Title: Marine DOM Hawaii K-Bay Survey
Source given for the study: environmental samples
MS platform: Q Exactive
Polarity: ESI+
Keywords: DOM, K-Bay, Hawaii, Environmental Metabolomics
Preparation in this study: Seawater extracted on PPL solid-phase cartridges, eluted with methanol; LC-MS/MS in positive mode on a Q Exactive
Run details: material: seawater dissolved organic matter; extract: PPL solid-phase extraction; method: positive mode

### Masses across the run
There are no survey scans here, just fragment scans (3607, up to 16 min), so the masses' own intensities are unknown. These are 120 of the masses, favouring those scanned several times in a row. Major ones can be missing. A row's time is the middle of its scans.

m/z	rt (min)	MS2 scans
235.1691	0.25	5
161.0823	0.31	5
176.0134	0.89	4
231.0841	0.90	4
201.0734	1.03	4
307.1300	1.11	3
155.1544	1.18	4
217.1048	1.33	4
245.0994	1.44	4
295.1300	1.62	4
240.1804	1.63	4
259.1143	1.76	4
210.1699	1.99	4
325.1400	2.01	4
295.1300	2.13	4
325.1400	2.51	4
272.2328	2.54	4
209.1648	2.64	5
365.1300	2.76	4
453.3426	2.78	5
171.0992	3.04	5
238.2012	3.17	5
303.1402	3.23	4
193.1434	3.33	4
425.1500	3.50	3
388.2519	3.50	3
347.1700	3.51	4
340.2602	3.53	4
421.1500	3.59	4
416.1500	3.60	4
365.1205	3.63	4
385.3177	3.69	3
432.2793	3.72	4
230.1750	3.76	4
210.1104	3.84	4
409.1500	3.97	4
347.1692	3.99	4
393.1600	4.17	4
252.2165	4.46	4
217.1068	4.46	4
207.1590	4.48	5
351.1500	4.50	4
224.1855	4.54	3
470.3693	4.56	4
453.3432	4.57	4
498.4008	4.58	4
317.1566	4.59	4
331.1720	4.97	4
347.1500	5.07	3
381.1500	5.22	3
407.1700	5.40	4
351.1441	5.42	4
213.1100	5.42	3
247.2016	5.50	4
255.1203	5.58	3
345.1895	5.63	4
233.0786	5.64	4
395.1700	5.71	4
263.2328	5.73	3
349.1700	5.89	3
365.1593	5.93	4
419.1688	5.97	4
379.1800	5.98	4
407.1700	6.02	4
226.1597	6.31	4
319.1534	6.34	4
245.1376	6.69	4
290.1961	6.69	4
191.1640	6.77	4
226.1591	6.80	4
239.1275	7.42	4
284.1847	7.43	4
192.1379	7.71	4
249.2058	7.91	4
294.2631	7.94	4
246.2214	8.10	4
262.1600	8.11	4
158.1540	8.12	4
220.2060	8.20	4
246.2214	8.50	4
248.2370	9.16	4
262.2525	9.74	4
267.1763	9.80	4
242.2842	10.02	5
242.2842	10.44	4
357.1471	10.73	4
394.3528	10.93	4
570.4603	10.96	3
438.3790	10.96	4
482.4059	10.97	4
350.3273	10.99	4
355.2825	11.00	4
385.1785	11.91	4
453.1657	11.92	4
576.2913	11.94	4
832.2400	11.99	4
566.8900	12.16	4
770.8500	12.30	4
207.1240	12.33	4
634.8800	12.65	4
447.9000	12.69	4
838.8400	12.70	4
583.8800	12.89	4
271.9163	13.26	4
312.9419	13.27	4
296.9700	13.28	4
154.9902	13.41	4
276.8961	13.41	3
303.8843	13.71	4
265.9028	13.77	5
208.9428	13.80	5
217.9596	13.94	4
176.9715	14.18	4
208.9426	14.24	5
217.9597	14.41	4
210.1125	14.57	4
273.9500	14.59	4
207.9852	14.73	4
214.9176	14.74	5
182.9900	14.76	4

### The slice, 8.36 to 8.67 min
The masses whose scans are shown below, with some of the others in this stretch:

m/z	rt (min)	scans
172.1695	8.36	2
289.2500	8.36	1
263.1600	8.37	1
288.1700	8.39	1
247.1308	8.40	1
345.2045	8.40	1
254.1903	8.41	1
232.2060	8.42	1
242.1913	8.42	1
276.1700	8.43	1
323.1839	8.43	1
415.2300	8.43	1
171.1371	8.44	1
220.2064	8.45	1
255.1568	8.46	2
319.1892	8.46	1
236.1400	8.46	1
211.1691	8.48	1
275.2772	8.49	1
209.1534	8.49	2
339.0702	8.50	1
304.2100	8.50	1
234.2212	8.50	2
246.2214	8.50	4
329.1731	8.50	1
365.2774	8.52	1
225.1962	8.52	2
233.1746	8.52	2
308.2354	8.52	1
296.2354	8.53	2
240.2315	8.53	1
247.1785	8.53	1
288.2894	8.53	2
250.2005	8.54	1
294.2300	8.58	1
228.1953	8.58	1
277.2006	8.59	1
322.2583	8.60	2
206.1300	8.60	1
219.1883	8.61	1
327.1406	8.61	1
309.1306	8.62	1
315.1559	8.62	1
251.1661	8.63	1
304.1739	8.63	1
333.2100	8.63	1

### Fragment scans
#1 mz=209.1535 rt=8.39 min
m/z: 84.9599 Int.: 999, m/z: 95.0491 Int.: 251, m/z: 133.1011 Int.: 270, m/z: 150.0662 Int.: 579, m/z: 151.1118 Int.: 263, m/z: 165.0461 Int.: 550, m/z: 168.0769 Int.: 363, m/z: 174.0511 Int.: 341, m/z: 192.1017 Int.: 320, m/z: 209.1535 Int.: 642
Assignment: Composition C13H21O2+; not identified further.

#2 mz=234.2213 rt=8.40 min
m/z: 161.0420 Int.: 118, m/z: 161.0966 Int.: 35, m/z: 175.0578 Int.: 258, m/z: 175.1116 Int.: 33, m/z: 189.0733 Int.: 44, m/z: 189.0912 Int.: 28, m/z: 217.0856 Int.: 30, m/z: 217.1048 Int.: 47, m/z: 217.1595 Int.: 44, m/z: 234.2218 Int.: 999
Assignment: Ion formula probably C16H28N+. This spectrum alone may not be enough to confirm it.

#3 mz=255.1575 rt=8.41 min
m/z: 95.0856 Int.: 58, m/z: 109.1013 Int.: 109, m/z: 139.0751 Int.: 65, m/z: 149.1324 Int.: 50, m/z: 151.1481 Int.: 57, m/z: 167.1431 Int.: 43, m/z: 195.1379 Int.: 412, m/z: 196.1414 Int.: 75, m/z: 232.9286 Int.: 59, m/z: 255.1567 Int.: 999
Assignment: Mass differences fit C2H4O2 to 195.1379. Tentative formulas, best first: C14H23O4+ 0.56. If right, neutral C14H22O4, [M+H]+. Assuming C14H23O4+: fragment formulas: 195.1379 C12H19O2+, 167.1431 C11H19O+, 151.1481 C11H19+, 149.1324 C11H17+, 139.0751 C8H11O2+, 109.1013 C8H13+, 95.0856 C7H11+.

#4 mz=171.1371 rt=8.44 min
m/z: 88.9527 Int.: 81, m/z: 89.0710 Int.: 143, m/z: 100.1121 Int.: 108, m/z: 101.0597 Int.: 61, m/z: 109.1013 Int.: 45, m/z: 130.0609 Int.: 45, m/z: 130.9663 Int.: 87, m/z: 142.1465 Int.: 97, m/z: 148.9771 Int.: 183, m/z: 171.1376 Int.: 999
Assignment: Ion formula probably C10H19O2+. This scan alone may not settle the call.

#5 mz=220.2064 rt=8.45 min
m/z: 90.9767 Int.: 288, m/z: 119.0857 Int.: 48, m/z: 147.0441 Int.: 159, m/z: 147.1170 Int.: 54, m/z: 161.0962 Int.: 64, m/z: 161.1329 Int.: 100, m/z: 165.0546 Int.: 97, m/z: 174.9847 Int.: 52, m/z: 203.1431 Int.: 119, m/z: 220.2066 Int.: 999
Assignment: Ion formula probably C15H26N+.

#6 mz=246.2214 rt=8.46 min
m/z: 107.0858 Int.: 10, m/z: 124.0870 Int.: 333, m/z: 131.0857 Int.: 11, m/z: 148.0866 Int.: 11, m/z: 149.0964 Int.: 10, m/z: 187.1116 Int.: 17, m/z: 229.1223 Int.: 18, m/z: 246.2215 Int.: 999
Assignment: Ion formula probably C17H28N+. Possibly formed in the source.

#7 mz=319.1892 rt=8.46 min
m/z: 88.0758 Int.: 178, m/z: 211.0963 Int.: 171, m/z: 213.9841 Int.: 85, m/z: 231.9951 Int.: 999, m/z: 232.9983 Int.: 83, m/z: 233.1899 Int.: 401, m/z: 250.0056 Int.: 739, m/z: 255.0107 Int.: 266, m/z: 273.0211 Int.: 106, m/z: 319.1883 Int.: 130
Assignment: Composition C19H27O4+; not identified further. This scan alone may not settle the call. Much of the strong signal is not assigned to this ion.

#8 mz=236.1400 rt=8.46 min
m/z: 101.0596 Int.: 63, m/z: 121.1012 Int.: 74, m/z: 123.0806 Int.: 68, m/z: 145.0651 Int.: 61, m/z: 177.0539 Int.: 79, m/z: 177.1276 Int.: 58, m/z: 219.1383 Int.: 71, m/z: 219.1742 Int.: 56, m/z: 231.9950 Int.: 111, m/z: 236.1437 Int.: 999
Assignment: Low-mass fragments fit 121.1012 C9H13+.

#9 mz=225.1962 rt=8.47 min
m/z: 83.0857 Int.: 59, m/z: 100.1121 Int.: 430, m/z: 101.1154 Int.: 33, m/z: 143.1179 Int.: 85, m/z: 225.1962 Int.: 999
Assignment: Dicyclohexylurea, O=C(NC1CCCCC1)NC1CCCCC1; C13H24N2O, [M+H]+. No standard was run. Likely class: Organic carbonic acids and derivatives.
Peak formulas, by exact mass:
  225.1962: C13H25N2O+ precursor
  143.1179: C7H15N2O+ (piece *NC(=O)NC1CCCCC1)
  100.1121: C6H14N+ (piece *NC1CCCCC1)
  83.0857: C6H11+ (piece *C1CCCCC1)
Ranked candidates for C13H24N2O [M+H]+:
  0.98 Dicyclohexylurea, O=C(NC1CCCCC1)NC1CCCCC1
  0.02 not listed

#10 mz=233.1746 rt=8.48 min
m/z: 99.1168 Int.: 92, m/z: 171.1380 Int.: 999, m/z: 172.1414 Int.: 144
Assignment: Likely formula C12H24O4 ([M+H]+, ion C12H25O4+).
Peak formulas, by exact mass:
  171.1380: C10H19O2+ loss of C2H6O2
  99.1168: C7H15+ loss of C5H10O4
Ranked candidates for C12H24O4 [M+H]+:
  0.25 2-(2-hydroxyethoxy)ethyl octanoate, CCCCCCCC(=O)OCCOCCO
  0.10 2-(2-hydroxyethoxy)ethyl 2-ethylhexanoate, CCCCC(CC)C(=O)OCCOCCO
  0.04 CCCC(CCC)C(=O)OCCOCCO (in silico)
  0.61 not listed

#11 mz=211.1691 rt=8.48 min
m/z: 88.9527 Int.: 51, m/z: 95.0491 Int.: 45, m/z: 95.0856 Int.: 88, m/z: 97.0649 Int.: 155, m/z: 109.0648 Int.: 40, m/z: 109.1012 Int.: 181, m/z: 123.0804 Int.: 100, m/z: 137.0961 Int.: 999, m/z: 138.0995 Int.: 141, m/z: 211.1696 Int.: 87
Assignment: Likely formula C13H22O2 ([M+H]+, ion C13H23O2+).
Peak formulas, by exact mass:
  211.1696: C13H23O2+ precursor
  137.0961: C9H13O+ loss of C4H10O
  123.0804: C8H11O+ loss of C5H12O
  109.1012: C8H13+ loss of C5H10O2
  109.0648: C7H9O+ loss of C6H14O
  97.0649: C6H9O+ loss of C7H14O
  95.0856: C7H11+ loss of C6H12O2
  95.0491: C6H7O+ loss of C7H16O

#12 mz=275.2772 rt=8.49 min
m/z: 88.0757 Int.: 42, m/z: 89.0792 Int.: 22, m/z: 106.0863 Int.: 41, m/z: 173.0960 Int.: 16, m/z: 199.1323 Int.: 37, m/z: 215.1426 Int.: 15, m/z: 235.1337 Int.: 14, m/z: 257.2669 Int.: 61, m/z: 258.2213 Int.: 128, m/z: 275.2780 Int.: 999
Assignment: Mass differences fit H2O to 257.2669.

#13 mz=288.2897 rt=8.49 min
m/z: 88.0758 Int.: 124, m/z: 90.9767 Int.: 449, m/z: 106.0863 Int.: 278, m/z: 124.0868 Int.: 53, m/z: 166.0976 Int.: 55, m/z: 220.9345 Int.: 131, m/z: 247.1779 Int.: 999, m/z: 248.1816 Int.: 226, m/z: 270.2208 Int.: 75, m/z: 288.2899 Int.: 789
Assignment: Ion formula probably C17H38NO2+.

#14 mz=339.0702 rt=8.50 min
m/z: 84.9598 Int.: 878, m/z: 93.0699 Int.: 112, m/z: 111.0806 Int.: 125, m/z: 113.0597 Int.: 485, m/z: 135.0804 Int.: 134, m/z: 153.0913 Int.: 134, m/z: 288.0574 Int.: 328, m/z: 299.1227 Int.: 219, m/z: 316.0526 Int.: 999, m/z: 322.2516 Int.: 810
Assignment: Low-mass fragments fit 93.0699 C7H9+.

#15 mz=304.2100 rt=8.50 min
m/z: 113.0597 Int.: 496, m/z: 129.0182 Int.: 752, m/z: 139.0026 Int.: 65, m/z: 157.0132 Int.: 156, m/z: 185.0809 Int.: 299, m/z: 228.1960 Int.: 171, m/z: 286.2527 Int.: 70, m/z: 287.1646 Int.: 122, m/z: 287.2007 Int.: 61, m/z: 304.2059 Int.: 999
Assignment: Not annotated.

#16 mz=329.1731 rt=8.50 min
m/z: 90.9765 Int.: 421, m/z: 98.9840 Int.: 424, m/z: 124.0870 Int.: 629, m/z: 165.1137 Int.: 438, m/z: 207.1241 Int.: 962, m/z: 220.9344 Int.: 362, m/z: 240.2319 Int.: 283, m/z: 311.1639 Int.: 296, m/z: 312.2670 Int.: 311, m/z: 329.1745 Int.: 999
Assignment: Ion formula probably C20H25O4+. This scan alone may not settle the call.

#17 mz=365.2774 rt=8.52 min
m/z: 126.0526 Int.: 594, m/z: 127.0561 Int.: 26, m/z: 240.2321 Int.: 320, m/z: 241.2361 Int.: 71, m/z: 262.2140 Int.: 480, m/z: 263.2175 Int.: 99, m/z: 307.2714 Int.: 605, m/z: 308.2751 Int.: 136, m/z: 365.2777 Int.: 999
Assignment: [M+Na]+ of C19H38N2O3: Lauramidopropyl betaine, CCCCCCCCCCCC(=O)NCCC[N+](C)(C)CC(=O)[O-], or an isomer much like it.
Peak formulas, by exact mass:
  365.2777: C19H38N2NaO3+ precursor
  307.2714: C17H36N2NaO+ loss of C2H2O2
  262.2140: C15H29NNaO+ loss of C4H9NO2
  240.2321: C15H30NO+ loss of C4H8NNaO2
  126.0526: C4H9NNaO2+

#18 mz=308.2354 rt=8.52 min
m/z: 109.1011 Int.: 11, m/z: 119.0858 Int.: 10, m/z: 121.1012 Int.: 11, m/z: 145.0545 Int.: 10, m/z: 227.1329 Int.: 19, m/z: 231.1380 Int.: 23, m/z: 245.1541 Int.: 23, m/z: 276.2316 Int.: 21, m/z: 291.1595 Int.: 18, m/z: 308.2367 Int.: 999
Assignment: Low-mass fragments fit 121.1012 C9H13+, 119.0858 C9H11+, 109.1011 C8H13+.

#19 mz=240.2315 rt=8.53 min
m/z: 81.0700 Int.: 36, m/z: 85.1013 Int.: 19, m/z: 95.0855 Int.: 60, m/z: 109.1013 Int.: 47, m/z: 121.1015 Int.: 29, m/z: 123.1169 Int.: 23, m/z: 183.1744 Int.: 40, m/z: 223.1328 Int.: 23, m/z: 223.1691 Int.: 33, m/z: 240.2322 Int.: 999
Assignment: Composition C15H30NO+; not identified further.
Peak formulas, by exact mass:
  240.2322: C15H30NO+ precursor
  183.1744: C12H23O+ loss of C3H7N
  123.1169: C9H15+ loss of C6H15NO
  121.1015: C9H13+
  109.1013: C8H13+ loss of C7H17NO
  95.0855: C7H11+ loss of C8H19NO
  85.1013: C6H13+ loss of C9H17NO
  81.0700: C6H9+ loss of C9H21NO

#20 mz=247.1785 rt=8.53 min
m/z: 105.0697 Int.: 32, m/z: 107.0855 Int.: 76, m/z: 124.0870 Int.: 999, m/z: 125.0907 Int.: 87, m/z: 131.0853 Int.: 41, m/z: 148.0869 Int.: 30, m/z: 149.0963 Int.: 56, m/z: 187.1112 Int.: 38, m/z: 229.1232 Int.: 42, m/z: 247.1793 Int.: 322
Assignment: Elutes with scan 9, and the two masses fit one molecule, C13H24N2O, as [M+H]+ there and [M+Na]+ here. [M+Na]+ of C13H24N2O; best candidate, uncertain: Dicyclohexylurea, O=C(NC1CCCCC1)NC1CCCCC1. This ion alone may not settle the call.
Peak formulas, by exact mass:
  247.1793: C13H24N2NaO+ precursor
  149.0963: C10H13O+
  131.0853: C10H11+
  107.0855: C8H11+ loss of C5H13N2NaO

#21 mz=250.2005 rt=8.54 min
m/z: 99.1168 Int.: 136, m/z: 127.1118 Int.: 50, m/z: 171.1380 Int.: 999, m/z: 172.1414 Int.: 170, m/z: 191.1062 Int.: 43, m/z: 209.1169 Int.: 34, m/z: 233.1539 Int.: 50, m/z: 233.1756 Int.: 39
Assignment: Appears at about the same time as scan 10, and the two masses fit one molecule, C12H24O4, as [M+H]+ there and [M+NH4]+ here. The ion is then C12H28NO4+.
Peak formulas, by exact mass:
  171.1380: C10H19O2+
  127.1118: C8H15O+
  99.1168: C7H15+ loss of C5H13NO4

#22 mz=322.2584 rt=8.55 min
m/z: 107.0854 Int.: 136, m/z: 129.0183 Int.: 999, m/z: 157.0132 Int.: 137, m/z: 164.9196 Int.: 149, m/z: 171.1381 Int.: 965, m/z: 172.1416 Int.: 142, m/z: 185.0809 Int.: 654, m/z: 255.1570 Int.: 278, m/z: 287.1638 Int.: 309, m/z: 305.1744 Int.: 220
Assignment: Ion formula probably C16H36NO5+.

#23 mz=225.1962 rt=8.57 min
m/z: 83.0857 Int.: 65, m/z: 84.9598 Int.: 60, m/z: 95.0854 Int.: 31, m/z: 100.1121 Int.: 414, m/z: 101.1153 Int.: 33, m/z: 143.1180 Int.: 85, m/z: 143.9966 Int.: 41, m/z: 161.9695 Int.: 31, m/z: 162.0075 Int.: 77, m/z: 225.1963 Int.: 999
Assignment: [M+H]+ of C13H24N2O, probably Dicyclohexylurea, O=C(NC1CCCCC1)NC1CCCCC1. Likely class: Organic carbonic acids and derivatives.
Peak formulas, by exact mass:
  225.1963: C13H25N2O+ precursor
  143.1180: C7H15N2O+ (piece *NC(=O)NC1CCCCC1)
  100.1121: C6H14N+ (piece *NC1CCCCC1)
  95.0854: C7H11+ loss of C6H14N2O
  83.0857: C6H11+ (piece *C1CCCCC1)
Ranked candidates for C13H24N2O [M+H]+:
  0.83 Dicyclohexylurea, O=C(NC1CCCCC1)NC1CCCCC1
  0.17 not listed

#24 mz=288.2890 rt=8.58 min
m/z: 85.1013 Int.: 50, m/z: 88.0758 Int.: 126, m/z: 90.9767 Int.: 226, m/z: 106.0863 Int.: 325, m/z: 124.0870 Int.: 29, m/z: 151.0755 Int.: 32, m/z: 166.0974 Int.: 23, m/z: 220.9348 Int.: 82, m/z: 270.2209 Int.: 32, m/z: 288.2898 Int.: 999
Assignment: Composition C17H38NO2+; not identified further.
Peak formulas, by exact mass:
  288.2898: C17H38NO2+ precursor
  85.1013: C6H13+

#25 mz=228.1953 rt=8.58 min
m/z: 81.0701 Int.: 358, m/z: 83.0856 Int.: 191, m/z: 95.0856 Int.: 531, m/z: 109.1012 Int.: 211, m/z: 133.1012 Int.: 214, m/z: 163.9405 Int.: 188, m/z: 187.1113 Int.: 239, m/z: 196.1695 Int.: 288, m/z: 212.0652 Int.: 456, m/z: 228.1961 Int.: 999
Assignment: Likely formula C13H25NO2 ([M+H]+, ion C13H26NO2+).
Peak formulas, by exact mass:
  228.1961: C13H26NO2+ precursor
  196.1695: C12H22NO+ loss of CH4O
  133.1012: C10H13+
  109.1012: C8H13+ loss of C5H13NO2
  95.0856: C7H11+ loss of C6H15NO2
  83.0856: C6H11+ loss of C7H15NO2
  81.0701: C6H9+ loss of C7H17NO2
Ranked candidates for C13H25NO2 [M+H]+:
  0.13 1-(heptan-2-ylamino)cyclopentane-1-carboxylic acid, CCCCCC(C)NC1(C(=O)O)CCCC1
  0.87 not listed

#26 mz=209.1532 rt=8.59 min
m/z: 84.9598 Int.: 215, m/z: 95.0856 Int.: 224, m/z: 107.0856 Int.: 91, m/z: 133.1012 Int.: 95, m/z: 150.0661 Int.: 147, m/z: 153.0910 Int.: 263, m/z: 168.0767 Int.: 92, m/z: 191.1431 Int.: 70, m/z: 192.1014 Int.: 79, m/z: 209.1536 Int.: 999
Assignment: Composition C13H21O2+; not identified further.
Peak formulas, by exact mass:
  209.1536: C13H21O2+ precursor
  191.1431: C13H19O+ loss of H2O
  153.0910: C9H13O2+ loss of C4H8
  133.1012: C10H13+ loss of C3H8O2
  107.0856: C8H11+ loss of C5H10O2
  95.0856: C7H11+ loss of C6H10O2
Ranked candidates for C13H20O2 [M+H]+:
  0.31 CC(=O)C=CC12OC1(C)CCCC2(C)C
  0.04 CC1=CC(=O)CC(C)(C)C1C=CC(C)O
  0.65 not listed

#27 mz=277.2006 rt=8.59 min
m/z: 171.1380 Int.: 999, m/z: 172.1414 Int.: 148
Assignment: Likely formula C14H28O5 ([M+H]+, ion C14H29O5+).
Peak formulas, by exact mass:
  171.1380: C10H19O2+ loss of C4H10O3
Ranked candidates for C14H28O5 [M+H]+:
  0.12 2-[2-(2-hydroxyethoxy)ethoxy]ethyl 2-propylpentanoate, CCCC(CCC)C(=O)OCCOCCOCCO
  0.09 2-[2-(2-hydroxyethoxy)ethoxy]ethyl 2-ethylhexanoate, CCCCC(CC)C(=O)OCCOCCOCCO
  0.79 not listed

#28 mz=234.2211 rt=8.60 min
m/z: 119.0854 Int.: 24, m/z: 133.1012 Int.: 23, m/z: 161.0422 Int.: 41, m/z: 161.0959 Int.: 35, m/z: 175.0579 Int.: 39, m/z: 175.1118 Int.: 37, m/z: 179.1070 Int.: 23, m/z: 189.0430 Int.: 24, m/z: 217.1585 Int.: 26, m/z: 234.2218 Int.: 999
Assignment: Ion formula probably C16H28N+. This spectrum alone may not be enough to confirm it.

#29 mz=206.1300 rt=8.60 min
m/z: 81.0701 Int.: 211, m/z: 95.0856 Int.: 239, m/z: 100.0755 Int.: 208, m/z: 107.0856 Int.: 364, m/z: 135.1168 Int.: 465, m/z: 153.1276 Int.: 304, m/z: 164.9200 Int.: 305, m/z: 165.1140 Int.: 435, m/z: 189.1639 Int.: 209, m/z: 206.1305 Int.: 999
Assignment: Low-mass fragments fit 135.1168 C10H15+, 107.0856 C8H11+, 95.0856 C7H11+, 81.0701 C6H9+.

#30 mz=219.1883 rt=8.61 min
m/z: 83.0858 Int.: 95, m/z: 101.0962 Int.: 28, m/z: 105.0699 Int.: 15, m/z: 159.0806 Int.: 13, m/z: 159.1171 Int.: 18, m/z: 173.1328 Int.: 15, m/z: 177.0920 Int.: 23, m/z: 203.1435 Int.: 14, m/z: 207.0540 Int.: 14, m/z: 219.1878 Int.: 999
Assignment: Unassigned.

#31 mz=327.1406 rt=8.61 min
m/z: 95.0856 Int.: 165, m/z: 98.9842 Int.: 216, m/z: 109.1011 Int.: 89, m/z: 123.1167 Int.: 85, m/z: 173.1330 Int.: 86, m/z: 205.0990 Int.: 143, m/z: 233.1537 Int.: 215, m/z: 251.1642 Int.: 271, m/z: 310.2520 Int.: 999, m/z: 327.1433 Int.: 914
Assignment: Ion formula probably C14H24NaO7+. This ion alone may not settle the call.

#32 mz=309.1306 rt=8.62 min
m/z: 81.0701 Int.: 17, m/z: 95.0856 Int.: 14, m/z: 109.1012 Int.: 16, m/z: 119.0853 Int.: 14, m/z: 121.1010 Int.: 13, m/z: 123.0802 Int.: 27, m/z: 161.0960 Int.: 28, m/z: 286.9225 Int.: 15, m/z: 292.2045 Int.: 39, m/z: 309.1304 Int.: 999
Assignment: Ion formula probably C14H22NaO6+. This scan alone may not settle the call.
Peak formulas, by exact mass:
  309.1304: C14H22NaO6+ precursor
  161.0960: C11H13O+
  123.0802: C8H11O+ loss of C6H11NaO5
  121.1010: C9H13+ loss of C5H9NaO6
  119.0853: C9H11+ loss of C5H11NaO6
  109.1012: C8H13+
  95.0856: C7H11+
  81.0701: C6H9+

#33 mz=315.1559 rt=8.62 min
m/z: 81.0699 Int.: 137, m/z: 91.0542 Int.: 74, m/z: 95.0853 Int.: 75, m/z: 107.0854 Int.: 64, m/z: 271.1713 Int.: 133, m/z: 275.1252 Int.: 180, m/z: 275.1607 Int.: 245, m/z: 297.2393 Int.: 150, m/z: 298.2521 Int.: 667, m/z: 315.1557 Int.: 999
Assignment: Comes out with scan 27, and the two masses fit one molecule, C14H28O5, as [M+H]+ there and [M+K]+ here. So this ion is probably C14H28KO5+.

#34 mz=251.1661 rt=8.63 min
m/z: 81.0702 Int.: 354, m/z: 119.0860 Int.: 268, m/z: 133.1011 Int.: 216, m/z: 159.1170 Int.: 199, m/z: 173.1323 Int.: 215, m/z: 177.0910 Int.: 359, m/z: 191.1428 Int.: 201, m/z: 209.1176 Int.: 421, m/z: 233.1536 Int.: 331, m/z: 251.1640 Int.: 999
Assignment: Low-mass fragments fit 173.1323 C13H17+, 159.1170 C12H15+, 133.1011 C10H13+, 119.0860 C9H11+, 81.0702 C6H9+.

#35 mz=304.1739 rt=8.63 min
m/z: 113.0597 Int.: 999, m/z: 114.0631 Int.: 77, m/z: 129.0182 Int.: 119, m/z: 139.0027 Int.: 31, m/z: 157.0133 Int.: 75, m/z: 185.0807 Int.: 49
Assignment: [M+NH4]+ of C14H22O6; best candidate, uncertain: C=C(C)C(=O)OCCOCCOCCOC(=O)C(=C)C.
Peak formulas, by exact mass:
  185.0807: C9H13O4+ loss of C5H13NO2
  157.0133: C6H5O5+
  129.0182: C5H5O4+ loss of C9H21NO2
  113.0597: C6H9O2+ loss of C8H17NO4
Ranked candidates for C14H22O6 [M+NH4]+:
  0.56 C=C(C)C(=O)OCCOCCOCCOC(=O)C(=C)C
  0.44 not listed

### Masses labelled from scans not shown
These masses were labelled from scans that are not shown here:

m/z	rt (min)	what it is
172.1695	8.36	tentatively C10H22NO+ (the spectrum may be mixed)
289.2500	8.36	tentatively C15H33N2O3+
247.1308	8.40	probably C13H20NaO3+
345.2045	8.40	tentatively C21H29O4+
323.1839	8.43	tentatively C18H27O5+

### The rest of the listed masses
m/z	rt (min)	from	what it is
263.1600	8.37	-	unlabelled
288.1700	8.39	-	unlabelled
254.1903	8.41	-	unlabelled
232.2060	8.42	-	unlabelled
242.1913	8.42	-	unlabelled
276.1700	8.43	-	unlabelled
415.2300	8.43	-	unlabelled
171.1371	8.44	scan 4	tentatively C10H19O2+
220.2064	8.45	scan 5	tentatively C15H26N+
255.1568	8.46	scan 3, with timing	probably [M+Na]+ of the molecule that gives 233.1746 (C12H24O4)
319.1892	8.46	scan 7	probably C19H27O4+ (the spectrum may be mixed)
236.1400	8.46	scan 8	unlabelled
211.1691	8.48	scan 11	probably C13H22O2 [M+H]+
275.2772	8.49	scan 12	unlabelled
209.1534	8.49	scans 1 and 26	probably C13H21O2+
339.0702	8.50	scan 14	unlabelled
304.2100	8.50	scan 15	unlabelled
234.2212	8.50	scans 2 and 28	tentatively C16H28N+
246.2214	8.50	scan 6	tentatively C17H28N+
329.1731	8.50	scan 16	tentatively C20H25O4+
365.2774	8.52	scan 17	Lauramidopropyl betaine or an isomer, C19H38N2O3 [M+Na]+, usually a lab contaminant
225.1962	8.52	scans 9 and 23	Dicyclohexylurea, C13H24N2O [M+H]+, usually a lab contaminant
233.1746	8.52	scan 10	probably C12H24O4 [M+H]+
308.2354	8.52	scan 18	unlabelled
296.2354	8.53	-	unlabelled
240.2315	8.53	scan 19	C15H30NO+
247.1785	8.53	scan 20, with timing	probably [M+Na]+ of the molecule that gives 225.1962 (Dicyclohexylurea), usually a lab contaminant
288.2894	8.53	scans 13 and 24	tentatively C17H38NO2+
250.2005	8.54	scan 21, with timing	probably [M+NH4]+ of the molecule that gives 233.1746 (C12H24O4)
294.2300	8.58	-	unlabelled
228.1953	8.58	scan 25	probably C13H25NO2 [M+H]+
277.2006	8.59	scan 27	probably C14H28O5 [M+H]+
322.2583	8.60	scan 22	tentatively C16H36NO5+
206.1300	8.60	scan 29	unlabelled
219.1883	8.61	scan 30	unlabelled
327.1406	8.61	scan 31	tentatively C14H24NaO7+
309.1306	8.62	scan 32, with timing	probably [M+Na]+ of the molecule that gives 304.1739 (tentatively C=C(C)C(=O)OCCOCCOCCOC(=O)C(=C)C), usually a lab contaminant
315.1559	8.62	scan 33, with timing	probably [M+K]+ of the molecule that gives 277.2006 (C14H28O5)
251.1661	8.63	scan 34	unlabelled
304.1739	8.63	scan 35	tentatively C=C(C)C(=O)OCCOCCOCCOC(=O)C(=C)C, C14H22O6 [M+NH4]+, usually a lab contaminant
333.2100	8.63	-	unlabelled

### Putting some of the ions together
- At 8.52 min, 2 masses probably come from one molecule, Dicyclohexylurea (C13H24N2O), usually a lab contaminant: 225.1962 [M+H]+ and 247.1785 [M+Na]+.
- At 8.52 min, 3 masses probably come from one molecule, C12H24O4: 233.1746 [M+H]+, 255.1568 [M+Na]+ and 250.2005 [M+NH4]+.
- At 8.59 min, 2 masses probably come from one molecule, C14H28O5: 277.2006 [M+H]+ and 315.1559 [M+K]+.
- At 8.63 min, 2 masses probably come from one molecule, tentatively C=C(C)C(=O)OCCOCCOCCOC(=O)C(=C)C (C14H22O6), usually a lab contaminant: 304.1739 [M+NH4]+ and 309.1306 [M+Na]+.